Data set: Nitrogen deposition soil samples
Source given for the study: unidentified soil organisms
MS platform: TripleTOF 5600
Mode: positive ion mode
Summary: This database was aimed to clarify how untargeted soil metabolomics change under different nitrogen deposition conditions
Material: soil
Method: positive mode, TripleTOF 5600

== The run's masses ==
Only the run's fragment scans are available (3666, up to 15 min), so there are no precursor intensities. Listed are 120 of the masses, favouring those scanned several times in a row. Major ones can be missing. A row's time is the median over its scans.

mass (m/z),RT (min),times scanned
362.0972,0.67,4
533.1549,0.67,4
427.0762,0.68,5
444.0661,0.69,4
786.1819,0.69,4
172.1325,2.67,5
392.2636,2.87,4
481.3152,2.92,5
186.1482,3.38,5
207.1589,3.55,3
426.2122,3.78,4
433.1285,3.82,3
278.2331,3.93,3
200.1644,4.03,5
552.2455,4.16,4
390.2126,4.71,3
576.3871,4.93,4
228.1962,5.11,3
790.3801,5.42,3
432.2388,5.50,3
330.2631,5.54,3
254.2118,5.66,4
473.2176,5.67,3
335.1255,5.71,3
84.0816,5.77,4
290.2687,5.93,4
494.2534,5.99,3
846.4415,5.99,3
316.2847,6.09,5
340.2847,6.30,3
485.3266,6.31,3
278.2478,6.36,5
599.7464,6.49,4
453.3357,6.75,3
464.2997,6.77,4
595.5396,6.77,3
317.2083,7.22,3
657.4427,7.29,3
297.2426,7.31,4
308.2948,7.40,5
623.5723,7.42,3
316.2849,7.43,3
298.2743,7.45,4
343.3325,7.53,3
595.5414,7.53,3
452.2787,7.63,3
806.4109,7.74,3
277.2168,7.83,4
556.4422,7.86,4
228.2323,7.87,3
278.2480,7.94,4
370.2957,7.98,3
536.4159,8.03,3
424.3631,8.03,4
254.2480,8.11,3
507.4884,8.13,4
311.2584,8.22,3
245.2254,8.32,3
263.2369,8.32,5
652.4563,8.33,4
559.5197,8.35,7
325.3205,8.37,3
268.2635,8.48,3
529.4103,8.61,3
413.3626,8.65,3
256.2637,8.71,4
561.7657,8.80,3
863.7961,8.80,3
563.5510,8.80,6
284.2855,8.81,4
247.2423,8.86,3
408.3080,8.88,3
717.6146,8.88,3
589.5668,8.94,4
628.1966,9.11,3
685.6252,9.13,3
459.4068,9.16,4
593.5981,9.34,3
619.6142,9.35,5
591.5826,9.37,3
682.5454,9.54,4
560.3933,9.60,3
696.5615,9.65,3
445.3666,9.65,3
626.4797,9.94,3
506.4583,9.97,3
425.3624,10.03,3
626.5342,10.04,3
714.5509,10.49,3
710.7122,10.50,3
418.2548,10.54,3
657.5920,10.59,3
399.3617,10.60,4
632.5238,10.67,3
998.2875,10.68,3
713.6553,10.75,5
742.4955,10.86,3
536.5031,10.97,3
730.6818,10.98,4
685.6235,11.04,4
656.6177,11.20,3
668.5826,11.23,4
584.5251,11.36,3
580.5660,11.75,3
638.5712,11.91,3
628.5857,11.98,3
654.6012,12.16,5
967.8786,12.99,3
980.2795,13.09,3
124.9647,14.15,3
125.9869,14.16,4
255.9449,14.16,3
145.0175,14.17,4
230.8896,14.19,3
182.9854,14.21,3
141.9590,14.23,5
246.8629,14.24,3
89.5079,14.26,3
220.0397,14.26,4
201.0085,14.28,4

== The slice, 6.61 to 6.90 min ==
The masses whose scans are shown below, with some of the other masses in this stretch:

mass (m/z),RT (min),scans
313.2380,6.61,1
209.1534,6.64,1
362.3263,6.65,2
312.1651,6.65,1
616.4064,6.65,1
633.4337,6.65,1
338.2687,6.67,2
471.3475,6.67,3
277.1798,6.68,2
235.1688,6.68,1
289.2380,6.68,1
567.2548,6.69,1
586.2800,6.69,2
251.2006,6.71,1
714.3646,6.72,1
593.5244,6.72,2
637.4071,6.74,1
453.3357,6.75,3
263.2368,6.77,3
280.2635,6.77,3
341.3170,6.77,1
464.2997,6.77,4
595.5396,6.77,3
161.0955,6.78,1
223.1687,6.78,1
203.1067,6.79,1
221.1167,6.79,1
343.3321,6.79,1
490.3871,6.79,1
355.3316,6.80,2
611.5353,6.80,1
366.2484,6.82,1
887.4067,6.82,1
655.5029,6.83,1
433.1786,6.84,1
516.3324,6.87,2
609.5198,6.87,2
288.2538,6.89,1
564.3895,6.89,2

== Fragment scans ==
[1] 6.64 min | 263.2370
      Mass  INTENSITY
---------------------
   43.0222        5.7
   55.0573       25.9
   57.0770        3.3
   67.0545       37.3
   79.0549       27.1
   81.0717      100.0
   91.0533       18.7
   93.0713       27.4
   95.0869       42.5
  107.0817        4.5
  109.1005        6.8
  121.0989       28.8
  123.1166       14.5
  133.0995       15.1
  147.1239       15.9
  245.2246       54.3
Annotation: The ion is C18H31O+. This ion alone may not settle the call.

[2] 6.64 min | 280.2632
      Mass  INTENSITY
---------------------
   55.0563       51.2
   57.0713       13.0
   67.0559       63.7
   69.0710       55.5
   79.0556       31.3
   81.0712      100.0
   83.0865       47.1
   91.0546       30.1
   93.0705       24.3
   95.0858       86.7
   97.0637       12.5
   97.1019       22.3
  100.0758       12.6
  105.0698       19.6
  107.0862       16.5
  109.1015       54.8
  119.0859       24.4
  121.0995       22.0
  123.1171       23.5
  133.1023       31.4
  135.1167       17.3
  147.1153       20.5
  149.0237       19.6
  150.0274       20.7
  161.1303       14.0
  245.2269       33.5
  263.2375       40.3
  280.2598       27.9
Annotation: The ion is C18H34NO+. Confidence 1.00. Likely class: Fatty Acyls.
Fragment ions: 263.2375: C18H31O+ (loss of NH3) | 245.2269: C18H29+ (loss of H2O + NH3) | 135.1167: C10H15+ (loss of C8H19NO) | 133.1023: C10H13+ | 123.1171: C9H15+ (loss of C9H19NO) | 119.0859: C9H11+ | 109.1015: C8H13+ (loss of C10H21NO) | 107.0862: C8H11+ (loss of C10H23NO) | 105.0698: C8H9+ | 100.0758: C5H10NO+ (loss of C13H24) | 97.1019: C7H13+ (loss of C11H21NO) | 97.0637: C6H9O+ (loss of C12H25N) | 95.0858: C7H11+ (loss of C11H23NO) | 93.0705: C7H9+ (loss of C11H25NO) | 91.0546: C7H7+ | 83.0865: C6H11+ (loss of C12H23NO) | 69.0710: C5H9+

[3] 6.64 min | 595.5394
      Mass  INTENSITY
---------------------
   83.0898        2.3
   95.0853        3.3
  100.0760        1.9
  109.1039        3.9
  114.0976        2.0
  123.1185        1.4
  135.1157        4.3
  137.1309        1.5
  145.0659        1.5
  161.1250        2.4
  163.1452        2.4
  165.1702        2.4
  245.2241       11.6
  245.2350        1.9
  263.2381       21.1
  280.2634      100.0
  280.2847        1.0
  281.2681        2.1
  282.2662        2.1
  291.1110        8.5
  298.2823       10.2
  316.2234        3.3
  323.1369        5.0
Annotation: Tentative composition C36H71N2O4+. Confidence 0.65.
Fragment ions: 280.2634: C18H34NO+ | 263.2381: C18H31O+ | 245.2241: C13H29N2O2+ | 135.1157: C10H15+

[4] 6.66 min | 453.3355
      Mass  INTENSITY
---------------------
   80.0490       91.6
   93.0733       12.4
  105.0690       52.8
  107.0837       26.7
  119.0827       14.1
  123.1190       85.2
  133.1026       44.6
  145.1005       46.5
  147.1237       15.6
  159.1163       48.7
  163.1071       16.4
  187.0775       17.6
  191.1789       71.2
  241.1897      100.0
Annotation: The ion is C30H45O3+. This scan alone may not settle the call.

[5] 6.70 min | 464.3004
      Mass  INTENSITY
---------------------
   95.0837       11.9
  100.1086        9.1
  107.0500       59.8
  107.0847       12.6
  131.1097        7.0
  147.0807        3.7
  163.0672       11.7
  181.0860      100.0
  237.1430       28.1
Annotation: The ion is C26H42NO6+. Confidence 0.99.
Fragment ions: 181.0860: C10H13O3+ | 107.0847: C8H11+ | 107.0500: C7H7O+

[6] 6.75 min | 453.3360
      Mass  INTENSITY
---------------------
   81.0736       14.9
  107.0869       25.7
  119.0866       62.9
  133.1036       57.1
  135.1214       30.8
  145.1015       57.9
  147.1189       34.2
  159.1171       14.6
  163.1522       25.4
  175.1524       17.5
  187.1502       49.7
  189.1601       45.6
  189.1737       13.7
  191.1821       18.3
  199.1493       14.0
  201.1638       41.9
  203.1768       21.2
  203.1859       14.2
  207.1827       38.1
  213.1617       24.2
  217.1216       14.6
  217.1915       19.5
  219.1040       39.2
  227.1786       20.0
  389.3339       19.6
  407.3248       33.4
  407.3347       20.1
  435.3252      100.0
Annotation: The ion is C30H45O3+.

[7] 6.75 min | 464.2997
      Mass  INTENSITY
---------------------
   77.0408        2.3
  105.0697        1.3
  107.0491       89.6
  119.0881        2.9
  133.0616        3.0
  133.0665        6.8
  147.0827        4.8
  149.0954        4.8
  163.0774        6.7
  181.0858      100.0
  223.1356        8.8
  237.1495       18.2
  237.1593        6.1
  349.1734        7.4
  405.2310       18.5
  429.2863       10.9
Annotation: The ion is C26H42NO6+. Confidence 0.99.
Fragment ions: 429.2863: C26H39NO4+• | 237.1495: C14H21O3+ | 181.0858: C10H13O3+ | 149.0954: C10H13O+ | 107.0491: C7H7O+

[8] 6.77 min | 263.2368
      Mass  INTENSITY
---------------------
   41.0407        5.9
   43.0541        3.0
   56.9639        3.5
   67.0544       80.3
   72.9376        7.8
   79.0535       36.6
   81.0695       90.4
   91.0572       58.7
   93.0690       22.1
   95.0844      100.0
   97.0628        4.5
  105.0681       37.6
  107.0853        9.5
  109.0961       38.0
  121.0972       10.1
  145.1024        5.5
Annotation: Likely formula C18H30O ([M+H]+, ion C18H31O+). This scan alone may not settle the call. Confidence 0.77.
Fragment ions: 107.0853: C8H11+ (loss of C10H20O) | 95.0844: C7H11+ (loss of C11H20O) | 93.0690: C7H9+ (loss of C11H22O) | 81.0695: C6H9+ (loss of C12H22O) | 79.0535: C6H7+ (loss of C12H24O) | 67.0544: C5H7+ (loss of C13H24O)

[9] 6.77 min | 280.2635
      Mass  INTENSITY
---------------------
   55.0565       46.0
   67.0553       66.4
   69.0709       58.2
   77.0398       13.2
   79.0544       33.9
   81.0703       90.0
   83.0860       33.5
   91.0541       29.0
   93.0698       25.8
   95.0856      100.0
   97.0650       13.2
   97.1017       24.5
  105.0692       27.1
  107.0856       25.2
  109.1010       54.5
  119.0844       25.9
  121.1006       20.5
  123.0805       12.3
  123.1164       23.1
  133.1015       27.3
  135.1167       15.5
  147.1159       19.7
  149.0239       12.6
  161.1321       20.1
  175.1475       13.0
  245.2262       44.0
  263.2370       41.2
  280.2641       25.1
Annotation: The ion is C18H34NO+. Confidence 1.00.
Fragment ions: 280.2641: precursor | 263.2370: C18H31O+ (loss of NH3) | 245.2262: C18H29+ (loss of H2O + NH3) | 147.1159: C11H15+ | 135.1167: C10H15+ (loss of C8H19NO) | 133.1015: C10H13+ | 123.1164: C9H15+ (loss of C9H19NO) | 123.0805: C8H11O+ (loss of C10H23N) | 121.1006: C9H13+ (loss of C9H21NO) | 119.0844: C9H11+ | 109.1010: C8H13+ (loss of C10H21NO) | 107.0856: C8H11+ (loss of C10H23NO) | 105.0692: C8H9+ | 97.1017: C7H13+ (loss of C11H21NO) | 97.0650: C6H9O+ (loss of C12H25N) | 95.0856: C7H11+ (loss of C11H23NO) | 93.0698: C7H9+ (loss of C11H25NO) | 91.0541: C7H7+ | 83.0860: C6H11+ (loss of C12H23NO) | 81.0703: C6H9+ (loss of C12H25NO) | 79.0544: C6H7+ | 77.0398: C6H5+ | 69.0709: C5H9+ | 67.0553: C5H7+

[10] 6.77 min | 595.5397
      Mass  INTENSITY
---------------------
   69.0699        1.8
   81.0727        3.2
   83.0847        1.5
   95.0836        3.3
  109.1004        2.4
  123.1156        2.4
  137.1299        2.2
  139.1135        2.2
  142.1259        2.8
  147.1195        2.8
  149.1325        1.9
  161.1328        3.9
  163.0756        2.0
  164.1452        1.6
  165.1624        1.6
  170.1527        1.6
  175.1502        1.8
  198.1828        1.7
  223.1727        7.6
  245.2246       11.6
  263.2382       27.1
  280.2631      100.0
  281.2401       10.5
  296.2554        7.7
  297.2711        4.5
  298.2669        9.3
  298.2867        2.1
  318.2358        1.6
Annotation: Tentative composition C36H71N2O4+. Confidence 0.65.
Fragment ions: 280.2631: C18H34NO+ | 263.2382: C18H31O+ | 245.2246: C18H29+

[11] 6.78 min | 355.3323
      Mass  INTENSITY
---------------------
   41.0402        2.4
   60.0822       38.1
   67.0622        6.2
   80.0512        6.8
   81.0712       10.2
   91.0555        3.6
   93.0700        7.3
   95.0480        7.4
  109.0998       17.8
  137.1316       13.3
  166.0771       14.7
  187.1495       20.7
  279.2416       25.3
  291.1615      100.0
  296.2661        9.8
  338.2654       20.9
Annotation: Tentative composition C21H43N2O2+. This scan alone may not settle the call. Much of the strong signal is not assigned to this ion.

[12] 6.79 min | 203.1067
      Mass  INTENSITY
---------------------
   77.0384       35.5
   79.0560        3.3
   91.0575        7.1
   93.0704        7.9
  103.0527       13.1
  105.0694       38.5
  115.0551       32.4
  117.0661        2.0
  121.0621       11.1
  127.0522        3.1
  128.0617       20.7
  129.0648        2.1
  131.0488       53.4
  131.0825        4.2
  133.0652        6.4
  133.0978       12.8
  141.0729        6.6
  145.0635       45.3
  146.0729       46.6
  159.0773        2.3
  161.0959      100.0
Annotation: The ion is C13H15O2+. Confidence 1.00.
Fragment ions: 161.0959: C11H13O+ (loss of C2H2O) | 146.0729: C10H10O+• | 133.0652: C9H9O+ (loss of C4H6O) | 131.0488: C9H7O+ (loss of C4H8O) | 128.0617: C10H8+• | 115.0551: C9H7+ (loss of C4H8O2) | 105.0694: C8H9+ (loss of C5H6O2) | 93.0704: C7H9+ (loss of C6H6O2) | 77.0384: C6H5+ (loss of C7H10O2)

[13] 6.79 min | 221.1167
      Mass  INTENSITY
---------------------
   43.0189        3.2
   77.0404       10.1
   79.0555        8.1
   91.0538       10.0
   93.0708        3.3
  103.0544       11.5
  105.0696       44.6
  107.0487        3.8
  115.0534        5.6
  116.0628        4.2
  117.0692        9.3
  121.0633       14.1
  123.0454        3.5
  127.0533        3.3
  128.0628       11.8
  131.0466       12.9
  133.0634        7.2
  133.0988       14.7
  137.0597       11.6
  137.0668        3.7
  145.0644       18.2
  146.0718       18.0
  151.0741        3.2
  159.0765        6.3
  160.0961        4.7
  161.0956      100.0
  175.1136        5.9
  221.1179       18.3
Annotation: The ion is C13H17O3+. Confidence 1.00.
Fragment ions: 221.1179: precursor | 161.0956: C11H13O+ (loss of C2H4O2) | 146.0718: C10H10O+• | 145.0644: C10H9O+ (loss of C3H8O2) | 137.0597: C8H9O2+ (loss of C5H8O) | 128.0628: C10H8+• | 117.0692: C9H9+ (loss of C4H8O3) | 115.0534: C9H7+ (loss of C4H10O3) | 105.0696: C8H9+ (loss of C5H8O3) | 103.0544: C8H7+ (loss of C5H10O3) | 91.0538: C7H7+ (loss of C6H10O3) | 79.0555: C6H7+ (loss of C7H10O3)

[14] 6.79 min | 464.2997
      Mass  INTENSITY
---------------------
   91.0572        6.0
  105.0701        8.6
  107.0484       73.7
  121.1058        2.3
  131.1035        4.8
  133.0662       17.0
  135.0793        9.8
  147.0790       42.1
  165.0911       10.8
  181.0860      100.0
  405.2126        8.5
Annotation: The ion is C26H42NO6+. Confidence 0.99.
Fragment ions: 181.0860: C10H13O3+ | 165.0911: C10H13O2+ | 135.0793: C9H11O+ | 107.0484: C7H7O+ | 105.0701: C8H9+

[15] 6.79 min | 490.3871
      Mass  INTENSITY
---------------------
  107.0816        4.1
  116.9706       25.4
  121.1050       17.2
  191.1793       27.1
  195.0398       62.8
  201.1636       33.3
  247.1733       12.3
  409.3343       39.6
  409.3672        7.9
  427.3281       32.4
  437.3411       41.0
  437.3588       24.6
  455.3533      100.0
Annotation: The ion is C30H52NO4+. Confidence 0.92.
Fragment ions: 455.3533: C30H47O3+ (loss of H2O + NH3) | 437.3411: C30H45O2+ (loss of 2 H2O + NH3) | 409.3672: C26H49O3+ (loss of C4H3NO) | 201.1636: C15H21+ | 191.1793: C14H23+

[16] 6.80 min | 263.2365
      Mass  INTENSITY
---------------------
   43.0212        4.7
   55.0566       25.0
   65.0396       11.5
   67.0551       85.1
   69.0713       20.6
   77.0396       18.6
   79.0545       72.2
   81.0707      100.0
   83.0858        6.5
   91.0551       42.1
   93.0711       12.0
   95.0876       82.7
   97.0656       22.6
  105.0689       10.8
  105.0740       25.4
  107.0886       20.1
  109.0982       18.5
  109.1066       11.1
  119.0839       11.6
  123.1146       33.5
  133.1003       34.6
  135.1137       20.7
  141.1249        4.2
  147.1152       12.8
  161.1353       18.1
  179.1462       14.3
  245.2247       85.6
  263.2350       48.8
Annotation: The ion is C18H31O+. Confidence 1.00. Likely class: Fatty Acyls.
Fragment ions: 263.2350: precursor | 245.2247: C18H29+ (loss of H2O) | 133.1003: C10H13+ (loss of C8H18O) | 105.0689: C8H9+ (loss of C10H22O) | 97.0656: C6H9O+ (loss of C12H22) | 91.0551: C7H7+ (loss of C11H24O) | 83.0858: C6H11+ (loss of C12H20O) | 81.0707: C6H9+ (loss of C12H22O) | 79.0545: C6H7+ (loss of C12H24O) | 77.0396: C6H5+ (loss of C12H26O) | 67.0551: C5H7+ (loss of C13H24O) | 65.0396: C5H5+ (loss of C13H26O)

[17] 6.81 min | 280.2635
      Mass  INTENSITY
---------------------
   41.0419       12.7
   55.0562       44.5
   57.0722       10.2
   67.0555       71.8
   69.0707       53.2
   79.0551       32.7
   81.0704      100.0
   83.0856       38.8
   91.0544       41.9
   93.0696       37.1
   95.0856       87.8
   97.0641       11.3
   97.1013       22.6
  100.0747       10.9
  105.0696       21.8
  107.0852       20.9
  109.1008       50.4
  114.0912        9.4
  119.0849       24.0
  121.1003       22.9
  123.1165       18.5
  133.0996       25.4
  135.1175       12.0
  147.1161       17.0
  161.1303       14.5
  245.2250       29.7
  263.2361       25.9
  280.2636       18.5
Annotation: The ion is C18H34NO+. Confidence 1.00. Likely class: Fatty Acyls.
Fragment ions: 280.2636: precursor | 263.2361: C18H31O+ (loss of NH3) | 245.2250: C18H29+ (loss of H2O + NH3) | 147.1161: C11H15+ | 135.1175: C10H15+ (loss of C8H19NO) | 123.1165: C9H15+ (loss of C9H19NO) | 121.1003: C9H13+ (loss of C9H21NO) | 119.0849: C9H11+ | 114.0912: C6H12NO+ (loss of C12H22) | 109.1008: C8H13+ (loss of C10H21NO) | 107.0852: C8H11+ (loss of C10H23NO) | 105.0696: C8H9+ | 100.0747: C5H10NO+ (loss of C13H24) | 97.1013: C7H13+ (loss of C11H21NO) | 97.0641: C6H9O+ (loss of C12H25N) | 95.0856: C7H11+ (loss of C11H23NO) | 93.0696: C7H9+ (loss of C11H25NO) | 91.0544: C7H7+ | 83.0856: C6H11+ (loss of C12H23NO) | 81.0704: C6H9+ (loss of C12H25NO) | 79.0551: C6H7+ | 69.0707: C5H9+

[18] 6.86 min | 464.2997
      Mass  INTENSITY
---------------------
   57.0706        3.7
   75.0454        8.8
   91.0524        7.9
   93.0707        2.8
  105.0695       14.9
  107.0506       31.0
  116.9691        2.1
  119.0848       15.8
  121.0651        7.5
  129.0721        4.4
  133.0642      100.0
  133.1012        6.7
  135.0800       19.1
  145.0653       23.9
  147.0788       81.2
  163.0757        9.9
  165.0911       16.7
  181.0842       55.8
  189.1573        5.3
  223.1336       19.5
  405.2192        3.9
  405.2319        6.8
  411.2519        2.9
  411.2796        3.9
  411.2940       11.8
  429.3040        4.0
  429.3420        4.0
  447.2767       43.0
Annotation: The ion is C26H42NO6+. Confidence 0.95.
Fragment ions: 447.2767: C26H39O6+ (loss of NH3) | 223.1336: C13H19O3+ | 165.0911: C10H13O2+ | 163.0757: C10H11O2+ | 145.0653: C10H9O+ | 135.0800: C9H11O+ | 133.1012: C10H13+ | 133.0642: C9H9O+ | 121.0651: C8H9O+ | 119.0848: C9H11+ | 105.0695: C8H9+

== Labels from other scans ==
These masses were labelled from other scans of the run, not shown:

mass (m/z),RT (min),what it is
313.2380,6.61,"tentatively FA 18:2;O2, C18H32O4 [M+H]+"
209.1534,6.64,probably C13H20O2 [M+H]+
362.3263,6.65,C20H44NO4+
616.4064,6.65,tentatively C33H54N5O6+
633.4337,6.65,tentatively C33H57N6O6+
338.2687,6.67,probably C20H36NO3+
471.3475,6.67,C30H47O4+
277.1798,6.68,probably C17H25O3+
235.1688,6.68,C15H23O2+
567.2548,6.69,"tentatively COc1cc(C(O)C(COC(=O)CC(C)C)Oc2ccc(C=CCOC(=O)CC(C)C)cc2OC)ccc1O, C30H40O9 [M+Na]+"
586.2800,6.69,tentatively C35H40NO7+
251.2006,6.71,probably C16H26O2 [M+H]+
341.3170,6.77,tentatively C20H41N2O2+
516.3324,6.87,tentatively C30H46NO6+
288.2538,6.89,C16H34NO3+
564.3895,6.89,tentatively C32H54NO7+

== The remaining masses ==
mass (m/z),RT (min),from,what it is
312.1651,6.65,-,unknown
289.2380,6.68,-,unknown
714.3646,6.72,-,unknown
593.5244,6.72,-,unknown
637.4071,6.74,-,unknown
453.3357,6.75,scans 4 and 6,probably C30H45O3+
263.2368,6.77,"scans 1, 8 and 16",probably C18H30O [M+H]+
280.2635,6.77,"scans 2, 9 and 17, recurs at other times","C18H34NO+ (perhaps background, or a peak's tail)"
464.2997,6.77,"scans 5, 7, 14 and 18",C26H42NO6+
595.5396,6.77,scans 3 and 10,tentatively C36H71N2O4+
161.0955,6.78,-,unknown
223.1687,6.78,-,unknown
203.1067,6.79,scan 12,C13H15O2+
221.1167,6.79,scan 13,C13H17O3+
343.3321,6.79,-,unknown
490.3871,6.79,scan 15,C30H52NO4+
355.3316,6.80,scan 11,tentatively C21H43N2O2+ (the spectrum may be mixed)
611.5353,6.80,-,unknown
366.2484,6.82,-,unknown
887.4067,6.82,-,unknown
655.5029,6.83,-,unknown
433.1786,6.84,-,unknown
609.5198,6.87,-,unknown